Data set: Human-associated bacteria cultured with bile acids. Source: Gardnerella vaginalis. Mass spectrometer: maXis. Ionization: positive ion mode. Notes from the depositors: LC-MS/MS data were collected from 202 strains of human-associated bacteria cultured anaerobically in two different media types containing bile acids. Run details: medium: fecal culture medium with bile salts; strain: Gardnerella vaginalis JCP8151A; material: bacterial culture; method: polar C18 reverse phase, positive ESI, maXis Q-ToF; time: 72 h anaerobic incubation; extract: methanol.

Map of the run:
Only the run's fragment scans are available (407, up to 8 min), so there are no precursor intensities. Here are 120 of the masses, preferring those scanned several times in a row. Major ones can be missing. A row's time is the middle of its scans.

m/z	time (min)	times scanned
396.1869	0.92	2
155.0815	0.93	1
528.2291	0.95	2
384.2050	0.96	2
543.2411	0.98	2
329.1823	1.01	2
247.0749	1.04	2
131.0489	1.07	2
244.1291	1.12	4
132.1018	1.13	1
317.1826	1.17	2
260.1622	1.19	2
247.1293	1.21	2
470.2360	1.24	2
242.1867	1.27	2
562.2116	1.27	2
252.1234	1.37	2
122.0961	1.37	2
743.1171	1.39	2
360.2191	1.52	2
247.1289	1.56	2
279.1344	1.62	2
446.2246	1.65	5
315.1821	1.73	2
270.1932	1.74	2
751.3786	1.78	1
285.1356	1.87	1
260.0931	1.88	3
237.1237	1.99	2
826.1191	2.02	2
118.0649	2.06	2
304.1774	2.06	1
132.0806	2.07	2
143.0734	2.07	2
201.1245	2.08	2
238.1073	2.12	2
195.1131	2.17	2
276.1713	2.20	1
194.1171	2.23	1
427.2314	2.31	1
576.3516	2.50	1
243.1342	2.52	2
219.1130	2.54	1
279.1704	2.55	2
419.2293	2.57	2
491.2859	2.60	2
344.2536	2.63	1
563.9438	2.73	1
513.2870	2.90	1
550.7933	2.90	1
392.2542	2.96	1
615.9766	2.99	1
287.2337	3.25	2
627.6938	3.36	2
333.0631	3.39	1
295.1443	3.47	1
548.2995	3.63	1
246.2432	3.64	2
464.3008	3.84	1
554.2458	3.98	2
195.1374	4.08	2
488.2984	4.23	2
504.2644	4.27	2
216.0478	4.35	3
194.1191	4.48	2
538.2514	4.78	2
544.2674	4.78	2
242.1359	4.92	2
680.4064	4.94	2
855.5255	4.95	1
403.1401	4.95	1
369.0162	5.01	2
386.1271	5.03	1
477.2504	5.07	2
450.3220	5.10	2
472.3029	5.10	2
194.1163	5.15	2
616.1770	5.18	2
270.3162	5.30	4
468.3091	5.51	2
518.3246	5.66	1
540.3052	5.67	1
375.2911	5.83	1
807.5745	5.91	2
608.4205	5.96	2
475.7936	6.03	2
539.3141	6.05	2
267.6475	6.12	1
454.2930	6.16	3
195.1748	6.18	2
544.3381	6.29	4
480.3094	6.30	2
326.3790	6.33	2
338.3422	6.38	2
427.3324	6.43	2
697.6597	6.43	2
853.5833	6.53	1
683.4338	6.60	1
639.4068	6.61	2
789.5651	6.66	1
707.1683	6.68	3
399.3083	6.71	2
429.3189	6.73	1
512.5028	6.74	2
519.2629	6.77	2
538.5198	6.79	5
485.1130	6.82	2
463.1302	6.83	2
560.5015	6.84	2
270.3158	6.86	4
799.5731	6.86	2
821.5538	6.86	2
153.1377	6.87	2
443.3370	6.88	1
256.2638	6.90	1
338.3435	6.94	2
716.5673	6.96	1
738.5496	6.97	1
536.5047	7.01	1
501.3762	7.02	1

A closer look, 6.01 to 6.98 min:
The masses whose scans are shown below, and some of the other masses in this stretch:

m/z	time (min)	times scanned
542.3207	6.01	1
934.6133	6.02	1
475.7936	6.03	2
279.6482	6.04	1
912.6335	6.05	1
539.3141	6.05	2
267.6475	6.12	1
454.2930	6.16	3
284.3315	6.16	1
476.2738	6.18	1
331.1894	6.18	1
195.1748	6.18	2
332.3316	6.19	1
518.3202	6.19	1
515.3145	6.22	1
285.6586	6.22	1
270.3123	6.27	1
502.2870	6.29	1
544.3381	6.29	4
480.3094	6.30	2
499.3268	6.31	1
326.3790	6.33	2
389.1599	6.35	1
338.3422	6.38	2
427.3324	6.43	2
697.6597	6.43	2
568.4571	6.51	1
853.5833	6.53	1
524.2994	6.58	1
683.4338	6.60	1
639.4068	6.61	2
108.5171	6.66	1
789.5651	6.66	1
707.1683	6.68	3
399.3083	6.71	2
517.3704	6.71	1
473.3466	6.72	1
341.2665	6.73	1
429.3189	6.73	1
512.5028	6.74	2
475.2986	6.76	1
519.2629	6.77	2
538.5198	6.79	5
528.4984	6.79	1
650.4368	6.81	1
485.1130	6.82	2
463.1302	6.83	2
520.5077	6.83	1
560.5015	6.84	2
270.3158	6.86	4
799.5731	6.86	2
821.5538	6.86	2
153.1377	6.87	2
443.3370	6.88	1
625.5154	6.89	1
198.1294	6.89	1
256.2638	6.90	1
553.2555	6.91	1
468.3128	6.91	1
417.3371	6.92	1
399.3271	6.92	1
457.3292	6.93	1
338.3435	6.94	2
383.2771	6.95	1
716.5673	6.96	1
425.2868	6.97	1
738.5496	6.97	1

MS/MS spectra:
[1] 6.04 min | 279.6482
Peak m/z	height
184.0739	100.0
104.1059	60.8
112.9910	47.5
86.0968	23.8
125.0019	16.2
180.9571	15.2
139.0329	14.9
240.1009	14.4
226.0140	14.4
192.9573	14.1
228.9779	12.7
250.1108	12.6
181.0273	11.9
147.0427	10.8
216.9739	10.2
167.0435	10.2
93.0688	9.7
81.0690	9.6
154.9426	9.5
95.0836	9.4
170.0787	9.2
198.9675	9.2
No confident match or formula.

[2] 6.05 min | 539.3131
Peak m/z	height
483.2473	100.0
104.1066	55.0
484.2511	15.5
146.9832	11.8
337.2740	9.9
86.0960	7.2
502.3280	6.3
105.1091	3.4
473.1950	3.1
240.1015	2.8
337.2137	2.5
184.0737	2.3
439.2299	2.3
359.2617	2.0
Losses from the precursor: C4H8 to 483.2473. By mass alone: 104.1066 C5H14NO+, 86.0960 C5H12N+. Often a marker: 104.1066 (choline); isomers are possible.

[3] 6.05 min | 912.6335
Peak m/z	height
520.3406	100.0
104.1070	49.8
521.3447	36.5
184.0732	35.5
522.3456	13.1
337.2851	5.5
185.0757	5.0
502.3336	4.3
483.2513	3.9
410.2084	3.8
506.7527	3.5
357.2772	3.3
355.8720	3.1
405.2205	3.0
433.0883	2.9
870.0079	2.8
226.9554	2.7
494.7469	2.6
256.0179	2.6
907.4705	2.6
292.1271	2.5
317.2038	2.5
Best ion formula, uncertain: C50H91NO11P+. A better scan would help confirm this. (p = 0.73)

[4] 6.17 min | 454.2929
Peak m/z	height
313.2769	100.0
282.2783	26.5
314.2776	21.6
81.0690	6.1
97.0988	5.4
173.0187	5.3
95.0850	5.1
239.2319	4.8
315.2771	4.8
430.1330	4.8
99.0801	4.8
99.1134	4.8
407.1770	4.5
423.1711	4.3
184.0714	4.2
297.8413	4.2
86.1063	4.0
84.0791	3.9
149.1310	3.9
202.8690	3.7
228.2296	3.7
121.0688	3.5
Assigned ions: 282.2783 C18H36NO+, 99.0801 C6H11O+, 95.0850 C7H11+, 81.0690 C6H9+. Composition C21H45NO7P+; not identified further.

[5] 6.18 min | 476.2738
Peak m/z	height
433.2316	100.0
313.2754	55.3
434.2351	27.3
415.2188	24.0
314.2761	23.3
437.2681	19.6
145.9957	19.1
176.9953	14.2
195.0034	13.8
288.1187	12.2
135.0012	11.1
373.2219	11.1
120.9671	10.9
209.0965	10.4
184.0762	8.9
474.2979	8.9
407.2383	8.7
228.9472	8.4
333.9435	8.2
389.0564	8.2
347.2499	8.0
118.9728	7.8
Fragment formulas: 433.2316 C19H39NaO7P+, 415.2188 C19H37NaO6P+, 288.1187 C9H23NO7P+, 209.0965 C15H13O+, 195.0034 C3H9NaO6P+, 184.0762 C12H10NO+. A weak lead: LPE 16:0, C21H44NO7P, [M+Na]+.

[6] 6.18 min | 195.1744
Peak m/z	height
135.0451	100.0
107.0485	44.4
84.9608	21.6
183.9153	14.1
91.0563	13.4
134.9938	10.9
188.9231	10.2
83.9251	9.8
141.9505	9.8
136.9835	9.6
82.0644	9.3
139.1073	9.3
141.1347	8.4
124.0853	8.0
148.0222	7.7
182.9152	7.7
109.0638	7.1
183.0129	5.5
Composition C13H23O+; not identified further. A better scan would help confirm this. Some main peaks are unassigned, so the spectrum may be mixed.

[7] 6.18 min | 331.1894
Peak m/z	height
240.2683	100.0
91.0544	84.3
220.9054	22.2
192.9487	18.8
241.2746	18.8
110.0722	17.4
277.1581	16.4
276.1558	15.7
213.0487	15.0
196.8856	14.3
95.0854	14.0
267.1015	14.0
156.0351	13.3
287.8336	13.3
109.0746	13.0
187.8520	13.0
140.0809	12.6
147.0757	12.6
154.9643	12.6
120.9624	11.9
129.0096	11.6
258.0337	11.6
Best ion formula, uncertain: C20H27O4+. The call may need more than this one scan. Some main peaks are unassigned, so the spectrum may be mixed.

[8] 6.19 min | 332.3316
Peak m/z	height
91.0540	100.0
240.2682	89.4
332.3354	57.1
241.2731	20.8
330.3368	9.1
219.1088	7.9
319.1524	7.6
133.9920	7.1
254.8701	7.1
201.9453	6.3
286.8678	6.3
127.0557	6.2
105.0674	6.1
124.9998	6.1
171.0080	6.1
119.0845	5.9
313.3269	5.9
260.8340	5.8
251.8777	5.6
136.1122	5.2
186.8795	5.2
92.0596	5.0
Ranked ion formulas (unconfirmed): C23H42N+, score 0.43. By mass alone: 136.1122 C9H14N+, 119.0845 C9H11+, 91.0540 C7H7+. Often a marker: 91.0540 (benzyl or tropylium); isomers are possible.

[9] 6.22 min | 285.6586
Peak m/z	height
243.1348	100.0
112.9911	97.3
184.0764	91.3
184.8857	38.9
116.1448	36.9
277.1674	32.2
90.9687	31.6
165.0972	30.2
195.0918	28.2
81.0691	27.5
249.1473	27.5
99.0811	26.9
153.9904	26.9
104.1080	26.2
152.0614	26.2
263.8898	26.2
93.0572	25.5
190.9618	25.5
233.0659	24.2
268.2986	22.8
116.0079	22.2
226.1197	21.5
By mass alone: 81.0691 C6H9+.

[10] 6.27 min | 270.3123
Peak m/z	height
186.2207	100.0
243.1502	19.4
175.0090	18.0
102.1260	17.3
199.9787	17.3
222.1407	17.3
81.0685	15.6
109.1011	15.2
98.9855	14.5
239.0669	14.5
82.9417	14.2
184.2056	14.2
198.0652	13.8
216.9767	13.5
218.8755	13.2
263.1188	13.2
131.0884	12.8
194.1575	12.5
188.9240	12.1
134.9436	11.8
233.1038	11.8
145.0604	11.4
No annotation.

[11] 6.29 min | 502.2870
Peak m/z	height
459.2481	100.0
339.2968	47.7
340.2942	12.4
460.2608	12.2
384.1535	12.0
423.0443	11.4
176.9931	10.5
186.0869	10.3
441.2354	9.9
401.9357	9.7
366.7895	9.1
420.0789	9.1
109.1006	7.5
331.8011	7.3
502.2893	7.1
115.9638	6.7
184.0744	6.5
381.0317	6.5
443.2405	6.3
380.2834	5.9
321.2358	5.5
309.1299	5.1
A weak lead: LPE 18:1, C23H46NO7P, [M+Na]+. A better scan would help confirm this. (p = 0.53)

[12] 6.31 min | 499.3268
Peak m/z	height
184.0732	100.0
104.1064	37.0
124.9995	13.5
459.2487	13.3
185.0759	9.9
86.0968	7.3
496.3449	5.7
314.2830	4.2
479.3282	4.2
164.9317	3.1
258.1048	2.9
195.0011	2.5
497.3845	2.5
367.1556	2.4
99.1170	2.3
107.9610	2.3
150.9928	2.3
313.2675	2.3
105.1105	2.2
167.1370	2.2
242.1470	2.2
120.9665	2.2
By mass alone: 104.1064 C5H14NO+, 86.0968 C5H12N+. Often a marker: 104.1064 (choline); isomers are possible.

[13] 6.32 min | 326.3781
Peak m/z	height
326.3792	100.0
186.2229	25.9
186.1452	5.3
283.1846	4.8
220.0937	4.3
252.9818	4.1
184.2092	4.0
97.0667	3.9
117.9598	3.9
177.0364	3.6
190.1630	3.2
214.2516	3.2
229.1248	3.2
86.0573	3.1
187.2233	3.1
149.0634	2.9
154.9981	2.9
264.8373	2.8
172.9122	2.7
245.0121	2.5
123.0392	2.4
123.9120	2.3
Best ion formula, uncertain: C22H48N+.

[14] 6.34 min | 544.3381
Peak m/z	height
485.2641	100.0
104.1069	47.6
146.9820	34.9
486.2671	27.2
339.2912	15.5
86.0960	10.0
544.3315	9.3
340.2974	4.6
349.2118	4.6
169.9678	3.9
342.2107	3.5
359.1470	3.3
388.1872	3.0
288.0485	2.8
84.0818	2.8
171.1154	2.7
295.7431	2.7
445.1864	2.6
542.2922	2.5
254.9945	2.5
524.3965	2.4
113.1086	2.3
Fragments: 485.2641 C23H43NaO7P+, 146.9820 C2H5NaO4P+, 104.1069 C5H14NO+, 86.0960 C5H12N+. Likely formula C26H52NO7P ([M+Na]+, ion C26H52NNaO7P+). (p = 0.95) Likely class: Glycerophospholipids.

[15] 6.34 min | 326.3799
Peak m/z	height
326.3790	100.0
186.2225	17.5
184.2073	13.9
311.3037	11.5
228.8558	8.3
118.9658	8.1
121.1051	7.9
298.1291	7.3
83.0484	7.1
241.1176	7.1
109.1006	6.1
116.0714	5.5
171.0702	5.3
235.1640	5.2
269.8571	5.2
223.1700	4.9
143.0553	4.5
Composition C22H48N+; not identified further. A better scan would help confirm this.

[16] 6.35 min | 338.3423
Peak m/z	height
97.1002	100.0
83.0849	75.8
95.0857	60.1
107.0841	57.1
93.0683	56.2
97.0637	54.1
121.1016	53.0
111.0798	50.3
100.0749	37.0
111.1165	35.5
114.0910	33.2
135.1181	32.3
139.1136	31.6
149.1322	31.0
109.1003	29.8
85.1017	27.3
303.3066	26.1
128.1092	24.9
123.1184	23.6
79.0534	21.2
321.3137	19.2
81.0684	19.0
Fragments: 97.1002 C7H13+, 97.0637 C6H9O+, 95.0857 C7H11+, 83.0849 C6H11+. A weak lead: FA 22:1 amide, C22H43NO, [M+H]+. (p = 0.51)

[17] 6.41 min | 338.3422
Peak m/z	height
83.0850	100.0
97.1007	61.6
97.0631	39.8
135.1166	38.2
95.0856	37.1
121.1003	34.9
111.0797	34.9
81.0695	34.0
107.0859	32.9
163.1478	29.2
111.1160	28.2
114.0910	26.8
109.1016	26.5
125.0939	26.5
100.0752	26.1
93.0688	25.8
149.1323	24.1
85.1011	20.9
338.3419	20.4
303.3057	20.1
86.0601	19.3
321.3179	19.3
Fragments: 135.1166 C10H15+, 97.1007 C7H13+, 83.0850 C6H11+. Likely formula C22H43NO ([M+H]+, ion C22H44NO+). (p = 0.96) Likely class: Fatty Acyls.

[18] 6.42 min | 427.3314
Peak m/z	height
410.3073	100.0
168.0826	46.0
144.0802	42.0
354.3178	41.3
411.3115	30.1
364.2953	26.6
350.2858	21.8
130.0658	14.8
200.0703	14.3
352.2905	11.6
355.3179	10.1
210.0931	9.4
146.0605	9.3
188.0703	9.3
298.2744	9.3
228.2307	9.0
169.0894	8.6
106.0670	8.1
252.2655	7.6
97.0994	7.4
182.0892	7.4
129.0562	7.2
Best ion formula, uncertain: C27H43N2O2+. A better scan would help confirm this.

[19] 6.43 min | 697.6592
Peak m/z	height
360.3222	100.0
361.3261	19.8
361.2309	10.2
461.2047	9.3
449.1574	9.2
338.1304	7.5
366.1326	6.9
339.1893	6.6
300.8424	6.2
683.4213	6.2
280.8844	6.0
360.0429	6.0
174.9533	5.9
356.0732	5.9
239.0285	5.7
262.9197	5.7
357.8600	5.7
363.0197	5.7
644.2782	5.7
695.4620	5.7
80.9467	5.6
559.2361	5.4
Elutes with scan 16, and together they fit one molecule, C22H43NO, as [M+H]+ there and [2M+Na]+ here. The ion is then C44H86N2NaO2+.

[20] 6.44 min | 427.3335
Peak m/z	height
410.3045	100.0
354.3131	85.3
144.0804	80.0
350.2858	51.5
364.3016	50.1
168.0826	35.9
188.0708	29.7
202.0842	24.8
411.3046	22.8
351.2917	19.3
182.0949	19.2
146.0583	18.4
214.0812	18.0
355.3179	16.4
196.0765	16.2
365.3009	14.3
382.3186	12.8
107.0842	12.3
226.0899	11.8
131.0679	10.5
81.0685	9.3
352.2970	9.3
Best ion formula, uncertain: C27H43N2O2+. A better scan would help confirm this. (p = 0.83)

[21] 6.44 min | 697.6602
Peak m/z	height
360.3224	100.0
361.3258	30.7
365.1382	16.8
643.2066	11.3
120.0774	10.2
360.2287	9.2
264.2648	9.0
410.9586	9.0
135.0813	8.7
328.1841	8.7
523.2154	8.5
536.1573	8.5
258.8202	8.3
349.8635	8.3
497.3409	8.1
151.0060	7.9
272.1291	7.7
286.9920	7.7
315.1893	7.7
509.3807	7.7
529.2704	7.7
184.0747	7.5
Elutes with scan 16, and the two masses fit one molecule, C22H43NO, as [M+H]+ there and [2M+Na]+ here. That would make the ion C44H86N2NaO2+.

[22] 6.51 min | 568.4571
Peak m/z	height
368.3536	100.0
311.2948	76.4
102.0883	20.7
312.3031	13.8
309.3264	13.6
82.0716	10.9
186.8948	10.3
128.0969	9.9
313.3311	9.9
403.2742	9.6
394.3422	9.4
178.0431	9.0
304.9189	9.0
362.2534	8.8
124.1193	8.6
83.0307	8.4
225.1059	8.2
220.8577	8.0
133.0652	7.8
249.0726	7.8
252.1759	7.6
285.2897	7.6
Best ion formula, uncertain: C33H62NO6+. A better scan would help confirm this. (p = 0.75)

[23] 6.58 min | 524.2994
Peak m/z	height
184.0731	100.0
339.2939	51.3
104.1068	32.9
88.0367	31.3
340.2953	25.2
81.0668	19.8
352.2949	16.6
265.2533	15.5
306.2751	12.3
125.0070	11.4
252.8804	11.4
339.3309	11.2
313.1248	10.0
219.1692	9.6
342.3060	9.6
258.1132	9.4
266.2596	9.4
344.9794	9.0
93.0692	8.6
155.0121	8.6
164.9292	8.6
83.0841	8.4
Fragments: 352.2949 C18H43NO3P+, 265.2533 C18H33O+, 184.0731 C5H15NO4P+, 104.1068 C5H14NO+. Likely the lipid LPS 18:1 (C24H46NO9P, [M+H]+). (p = 0.71)

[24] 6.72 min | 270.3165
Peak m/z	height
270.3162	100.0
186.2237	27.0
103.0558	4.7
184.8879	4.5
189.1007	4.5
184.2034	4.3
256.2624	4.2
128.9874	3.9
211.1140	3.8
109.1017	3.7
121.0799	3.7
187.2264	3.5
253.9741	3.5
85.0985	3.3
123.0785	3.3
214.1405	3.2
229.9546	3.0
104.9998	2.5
Composition C18H40N+; not identified further. A better scan would help confirm this.

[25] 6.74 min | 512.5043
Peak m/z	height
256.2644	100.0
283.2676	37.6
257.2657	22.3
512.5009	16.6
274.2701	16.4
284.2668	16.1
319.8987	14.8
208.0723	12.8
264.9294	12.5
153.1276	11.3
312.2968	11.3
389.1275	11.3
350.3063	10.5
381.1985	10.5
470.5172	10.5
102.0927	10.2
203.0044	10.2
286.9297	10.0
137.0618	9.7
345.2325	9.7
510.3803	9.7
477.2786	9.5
Best ion formula, uncertain: C32H66NO3+. Some main peaks are unassigned, so the spectrum may be mixed.

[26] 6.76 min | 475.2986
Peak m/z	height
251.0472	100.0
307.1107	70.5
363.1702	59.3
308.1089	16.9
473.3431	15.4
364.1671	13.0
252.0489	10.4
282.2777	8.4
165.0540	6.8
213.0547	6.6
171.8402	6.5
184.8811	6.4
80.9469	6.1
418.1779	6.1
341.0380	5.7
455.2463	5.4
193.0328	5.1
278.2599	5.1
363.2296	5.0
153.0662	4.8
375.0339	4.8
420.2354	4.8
Assigned ions: 363.1702 C20H28O4P+, 153.0662 C5H14O3P+. [M+H]+ of C28H43O4P; best candidate, uncertain: bis(2,4-ditert-butylphenyl) hydrogen phosphate, CC(C)(C)c1ccc(OP(=O)(O)Oc2ccc(C(C)(C)C)cc2C(C)(C)C)c(C(C)(C)C)c1. (p = 0.52).
Structure candidates for C28H43O4P [M+H]+, most likely first: 0.52 bis(2,4-ditert-butylphenyl) hydrogen phosphate, CC(C)(C)c1ccc(OP(=O)(O)Oc2ccc(C(C)(C)C)cc2C(C)(C)C)c(C(C)(C)C)c1 | 0.48 not listed

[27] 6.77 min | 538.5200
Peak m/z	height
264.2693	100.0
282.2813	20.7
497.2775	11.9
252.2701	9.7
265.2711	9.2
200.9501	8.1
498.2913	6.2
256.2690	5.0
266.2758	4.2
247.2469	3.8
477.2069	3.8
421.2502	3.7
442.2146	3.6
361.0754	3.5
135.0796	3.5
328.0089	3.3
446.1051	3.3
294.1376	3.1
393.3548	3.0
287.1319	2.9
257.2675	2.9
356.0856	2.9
A weak lead: Cer 34:1;O2, C34H67NO3, [M+H]+. (p = 0.58)

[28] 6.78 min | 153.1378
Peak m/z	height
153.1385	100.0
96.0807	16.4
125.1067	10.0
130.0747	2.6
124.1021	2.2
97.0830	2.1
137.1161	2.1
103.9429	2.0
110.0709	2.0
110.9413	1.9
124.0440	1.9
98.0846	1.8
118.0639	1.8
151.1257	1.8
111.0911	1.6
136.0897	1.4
Composition C9H17N2+; not identified further. A better scan would help confirm this. (p = 0.96)

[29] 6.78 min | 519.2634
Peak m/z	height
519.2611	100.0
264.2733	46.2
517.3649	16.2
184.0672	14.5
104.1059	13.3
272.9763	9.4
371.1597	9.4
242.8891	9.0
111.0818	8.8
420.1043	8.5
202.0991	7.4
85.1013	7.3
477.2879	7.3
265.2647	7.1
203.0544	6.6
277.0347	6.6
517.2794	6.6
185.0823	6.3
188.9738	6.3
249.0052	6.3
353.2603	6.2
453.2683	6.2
Elutes with scan 26, and the two masses fit one molecule, C28H43O4P, as [M+H]+ there and [M+2Na-H]+ here. Without that clue: By mass alone: 104.1059 C5H14NO+, 85.1013 C6H13+. Often a marker: 104.1059 (choline); isomers are possible.

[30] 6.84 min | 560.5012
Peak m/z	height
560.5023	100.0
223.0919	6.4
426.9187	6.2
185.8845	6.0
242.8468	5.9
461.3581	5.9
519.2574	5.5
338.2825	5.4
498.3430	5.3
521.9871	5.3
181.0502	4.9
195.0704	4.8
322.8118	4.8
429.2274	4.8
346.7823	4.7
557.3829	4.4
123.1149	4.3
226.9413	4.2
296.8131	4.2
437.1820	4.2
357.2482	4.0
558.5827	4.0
Appears at about the same time as scan 27, and together they fit one molecule, C34H67NO3, as [M+H]+ there and [M+Na]+ here. That would make the ion C34H67NNaO3+.

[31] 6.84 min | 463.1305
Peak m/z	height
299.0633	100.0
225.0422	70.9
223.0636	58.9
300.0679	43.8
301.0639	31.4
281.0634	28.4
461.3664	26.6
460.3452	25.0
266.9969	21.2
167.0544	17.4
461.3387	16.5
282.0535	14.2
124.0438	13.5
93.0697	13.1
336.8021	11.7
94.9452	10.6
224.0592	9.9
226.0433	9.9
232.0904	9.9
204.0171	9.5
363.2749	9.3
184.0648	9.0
Reads as siloxane background ion. (p = 0.98)

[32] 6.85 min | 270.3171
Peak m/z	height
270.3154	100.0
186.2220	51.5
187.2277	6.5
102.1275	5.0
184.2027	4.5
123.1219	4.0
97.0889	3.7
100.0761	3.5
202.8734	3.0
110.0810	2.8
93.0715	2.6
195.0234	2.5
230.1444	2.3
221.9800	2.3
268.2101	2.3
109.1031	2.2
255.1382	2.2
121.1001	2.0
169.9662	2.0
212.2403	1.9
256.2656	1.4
Composition C18H40N+; not identified further. (p = 0.93) Likely class: Organonitrogen compounds. A better scan would help confirm this.

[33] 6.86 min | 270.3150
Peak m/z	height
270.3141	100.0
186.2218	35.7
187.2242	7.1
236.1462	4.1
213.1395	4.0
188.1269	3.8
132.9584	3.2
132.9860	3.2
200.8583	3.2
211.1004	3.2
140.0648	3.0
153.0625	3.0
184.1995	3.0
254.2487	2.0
Composition C18H40N+; not identified further. (p = 0.98) Likely class: Organonitrogen compounds. A better scan would help confirm this.

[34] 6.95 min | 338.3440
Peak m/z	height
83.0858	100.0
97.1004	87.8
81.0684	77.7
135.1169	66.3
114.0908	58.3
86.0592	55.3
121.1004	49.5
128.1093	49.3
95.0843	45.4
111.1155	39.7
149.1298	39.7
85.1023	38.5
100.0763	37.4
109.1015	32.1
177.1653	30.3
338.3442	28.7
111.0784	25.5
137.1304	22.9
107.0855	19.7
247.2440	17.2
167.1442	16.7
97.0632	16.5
Peaks explained: 97.1004 C7H13+, 83.0858 C6H11+. Likely formula C22H43NO ([M+H]+, ion C22H44NO+).

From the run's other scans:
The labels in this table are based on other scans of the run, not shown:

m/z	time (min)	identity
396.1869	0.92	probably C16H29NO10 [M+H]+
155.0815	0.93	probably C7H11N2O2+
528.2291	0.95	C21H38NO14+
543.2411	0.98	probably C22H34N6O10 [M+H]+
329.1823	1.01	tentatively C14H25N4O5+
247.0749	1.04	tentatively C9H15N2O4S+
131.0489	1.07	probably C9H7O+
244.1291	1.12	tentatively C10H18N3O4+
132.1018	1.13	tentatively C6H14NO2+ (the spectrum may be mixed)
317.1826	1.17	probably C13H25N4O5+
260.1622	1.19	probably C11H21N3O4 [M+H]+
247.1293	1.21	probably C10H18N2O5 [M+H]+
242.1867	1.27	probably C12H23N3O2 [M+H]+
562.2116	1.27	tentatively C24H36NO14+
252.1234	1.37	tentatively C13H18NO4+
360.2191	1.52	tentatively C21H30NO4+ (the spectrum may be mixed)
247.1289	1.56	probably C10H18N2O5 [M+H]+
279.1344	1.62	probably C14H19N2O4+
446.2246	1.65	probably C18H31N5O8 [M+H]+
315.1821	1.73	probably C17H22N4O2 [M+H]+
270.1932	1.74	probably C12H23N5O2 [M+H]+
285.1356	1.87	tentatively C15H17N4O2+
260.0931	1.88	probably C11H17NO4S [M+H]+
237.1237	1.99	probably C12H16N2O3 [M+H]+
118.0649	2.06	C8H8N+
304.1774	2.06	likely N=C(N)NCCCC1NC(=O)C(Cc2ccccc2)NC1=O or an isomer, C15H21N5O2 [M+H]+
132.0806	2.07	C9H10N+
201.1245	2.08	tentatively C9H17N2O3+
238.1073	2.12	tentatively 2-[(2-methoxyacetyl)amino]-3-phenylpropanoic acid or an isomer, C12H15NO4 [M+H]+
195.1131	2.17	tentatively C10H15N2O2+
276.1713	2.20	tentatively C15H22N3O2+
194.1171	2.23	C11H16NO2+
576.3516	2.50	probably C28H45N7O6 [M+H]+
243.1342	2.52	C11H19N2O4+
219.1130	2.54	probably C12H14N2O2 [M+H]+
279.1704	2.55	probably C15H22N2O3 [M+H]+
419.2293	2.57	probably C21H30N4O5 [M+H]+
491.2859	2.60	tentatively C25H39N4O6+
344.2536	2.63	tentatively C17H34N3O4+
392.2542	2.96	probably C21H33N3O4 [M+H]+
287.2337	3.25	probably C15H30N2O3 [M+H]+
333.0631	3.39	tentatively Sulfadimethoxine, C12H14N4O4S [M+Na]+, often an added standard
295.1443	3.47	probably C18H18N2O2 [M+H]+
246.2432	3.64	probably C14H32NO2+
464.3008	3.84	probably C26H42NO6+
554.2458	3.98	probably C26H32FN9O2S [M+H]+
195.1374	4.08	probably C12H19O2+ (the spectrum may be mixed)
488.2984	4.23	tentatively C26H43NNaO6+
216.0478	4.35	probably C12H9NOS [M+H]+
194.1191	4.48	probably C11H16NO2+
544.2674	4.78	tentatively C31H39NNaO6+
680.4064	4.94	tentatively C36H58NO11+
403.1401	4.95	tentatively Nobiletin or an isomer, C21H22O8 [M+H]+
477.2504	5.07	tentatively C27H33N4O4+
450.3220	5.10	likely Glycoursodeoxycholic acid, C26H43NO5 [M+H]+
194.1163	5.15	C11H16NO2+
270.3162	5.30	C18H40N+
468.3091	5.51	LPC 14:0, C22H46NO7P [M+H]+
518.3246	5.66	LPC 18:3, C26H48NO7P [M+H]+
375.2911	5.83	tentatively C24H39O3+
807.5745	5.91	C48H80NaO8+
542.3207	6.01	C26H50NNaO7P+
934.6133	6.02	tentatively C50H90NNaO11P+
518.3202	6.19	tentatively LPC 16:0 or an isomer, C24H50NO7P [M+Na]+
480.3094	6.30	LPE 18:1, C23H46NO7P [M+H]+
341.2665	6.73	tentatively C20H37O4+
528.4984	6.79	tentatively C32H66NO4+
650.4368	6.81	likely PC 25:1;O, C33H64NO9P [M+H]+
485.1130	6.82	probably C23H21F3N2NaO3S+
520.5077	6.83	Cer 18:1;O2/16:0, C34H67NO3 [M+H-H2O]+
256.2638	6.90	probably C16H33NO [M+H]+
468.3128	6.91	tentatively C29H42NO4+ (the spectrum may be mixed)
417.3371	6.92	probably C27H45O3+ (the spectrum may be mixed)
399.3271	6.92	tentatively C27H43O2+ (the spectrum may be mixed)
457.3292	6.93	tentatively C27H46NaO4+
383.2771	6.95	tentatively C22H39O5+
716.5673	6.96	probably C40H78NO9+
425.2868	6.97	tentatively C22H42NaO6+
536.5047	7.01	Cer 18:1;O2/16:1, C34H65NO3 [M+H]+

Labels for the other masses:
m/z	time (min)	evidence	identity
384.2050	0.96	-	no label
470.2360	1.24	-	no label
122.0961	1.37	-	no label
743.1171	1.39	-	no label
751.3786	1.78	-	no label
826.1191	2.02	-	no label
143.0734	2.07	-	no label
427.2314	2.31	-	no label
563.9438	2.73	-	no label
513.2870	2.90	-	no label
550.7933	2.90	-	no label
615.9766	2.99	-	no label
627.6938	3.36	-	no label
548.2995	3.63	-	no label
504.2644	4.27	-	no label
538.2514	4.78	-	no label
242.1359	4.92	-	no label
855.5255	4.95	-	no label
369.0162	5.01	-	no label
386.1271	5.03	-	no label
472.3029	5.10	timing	probably [M+Na]+ of the molecule that gives 450.3220 (likely Glycoursodeoxycholic acid)
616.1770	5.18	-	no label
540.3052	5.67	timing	probably [M+Na]+ of the molecule that gives 518.3246 (LPC 18:3)
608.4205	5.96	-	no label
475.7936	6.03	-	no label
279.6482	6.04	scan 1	no label
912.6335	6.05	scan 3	tentatively C50H91NO11P+
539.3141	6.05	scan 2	no label
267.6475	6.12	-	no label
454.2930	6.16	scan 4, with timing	probably [M+H]+ of the molecule that gives 476.2738 (tentatively LPE 16:0)
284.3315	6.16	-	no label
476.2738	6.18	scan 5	tentatively LPE 16:0, C21H44NO7P [M+Na]+
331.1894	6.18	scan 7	tentatively C20H27O4+ (the spectrum may be mixed)
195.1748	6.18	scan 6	probably C13H23O+ (the spectrum may be mixed)
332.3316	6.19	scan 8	no label
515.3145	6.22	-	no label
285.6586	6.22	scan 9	no label
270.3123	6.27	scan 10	no label
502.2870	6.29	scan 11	tentatively LPE 18:1, C23H46NO7P [M+Na]+
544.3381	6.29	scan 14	probably C26H52NO7P [M+Na]+
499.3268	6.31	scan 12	no label
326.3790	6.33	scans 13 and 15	tentatively C22H48N+
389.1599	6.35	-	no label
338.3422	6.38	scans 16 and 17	tentatively FA 22:1 amide, C22H43NO [M+H]+, usually a lab contaminant
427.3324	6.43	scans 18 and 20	tentatively C27H43N2O2+
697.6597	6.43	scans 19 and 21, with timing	probably [2M+Na]+ of the molecule that gives 338.3422 (tentatively FA 22:1 amide), usually a lab contaminant
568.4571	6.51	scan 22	tentatively C33H62NO6+
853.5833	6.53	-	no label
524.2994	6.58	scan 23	likely LPS 18:1, C24H46NO9P [M+H]+
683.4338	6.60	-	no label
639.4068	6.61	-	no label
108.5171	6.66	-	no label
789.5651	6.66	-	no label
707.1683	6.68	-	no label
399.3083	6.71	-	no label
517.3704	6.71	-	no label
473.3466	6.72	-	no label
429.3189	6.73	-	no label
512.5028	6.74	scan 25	tentatively C32H66NO3+ (the spectrum may be mixed)
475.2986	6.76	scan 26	tentatively bis(2,4-ditert-butylphenyl) hydrogen phosphate, C28H43O4P [M+H]+, usually a lab contaminant
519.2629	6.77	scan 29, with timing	probably [M+2Na-H]+ of the molecule that gives 475.2986 (C28H43O4P), usually a lab contaminant
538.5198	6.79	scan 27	tentatively Cer 34:1;O2, C34H67NO3 [M+H]+
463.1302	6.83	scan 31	probably a siloxane background ion
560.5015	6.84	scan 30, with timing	probably [M+Na]+ of the molecule that gives 538.5198 (tentatively Cer 34:1;O2)
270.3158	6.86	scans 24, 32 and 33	probably C18H40N+
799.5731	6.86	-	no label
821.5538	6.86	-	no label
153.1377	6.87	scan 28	probably C9H17N2+
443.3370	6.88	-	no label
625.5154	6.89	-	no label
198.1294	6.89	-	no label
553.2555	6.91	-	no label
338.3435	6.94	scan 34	probably C22H43NO [M+H]+
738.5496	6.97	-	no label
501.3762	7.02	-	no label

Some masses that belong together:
- At 5.10 min, 2 masses probably come from one molecule, likely Glycoursodeoxycholic acid (C26H43NO5): 450.3220 [M+H]+ and 472.3029 [M+Na]+.
- At 5.66 min, 2 masses probably come from one molecule, LPC 18:3 (C26H48NO7P): 518.3246 [M+H]+ and 540.3052 [M+Na]+.
- At 6.18 min, 2 masses probably come from one molecule, tentatively LPE 16:0 (C21H44NO7P): 476.2738 [M+Na]+ and 454.2930 [M+H]+.
- At 6.38 min, 2 masses probably come from one molecule, tentatively FA 22:1 amide (C22H43NO), usually a lab contaminant: 338.3422 [M+H]+ and 697.6597 [2M+Na]+.
- At 6.76 min, 2 masses probably come from one molecule, tentatively bis(2,4-ditert-butylphenyl) hydrogen phosphate (C28H43O4P), usually a lab contaminant: 475.2986 [M+H]+ and 519.2629 [M+2Na-H]+.
- At 6.79 min, 2 masses probably come from one molecule, tentatively Cer 34:1;O2 (C34H67NO3): 538.5198 [M+H]+ and 560.5015 [M+Na]+.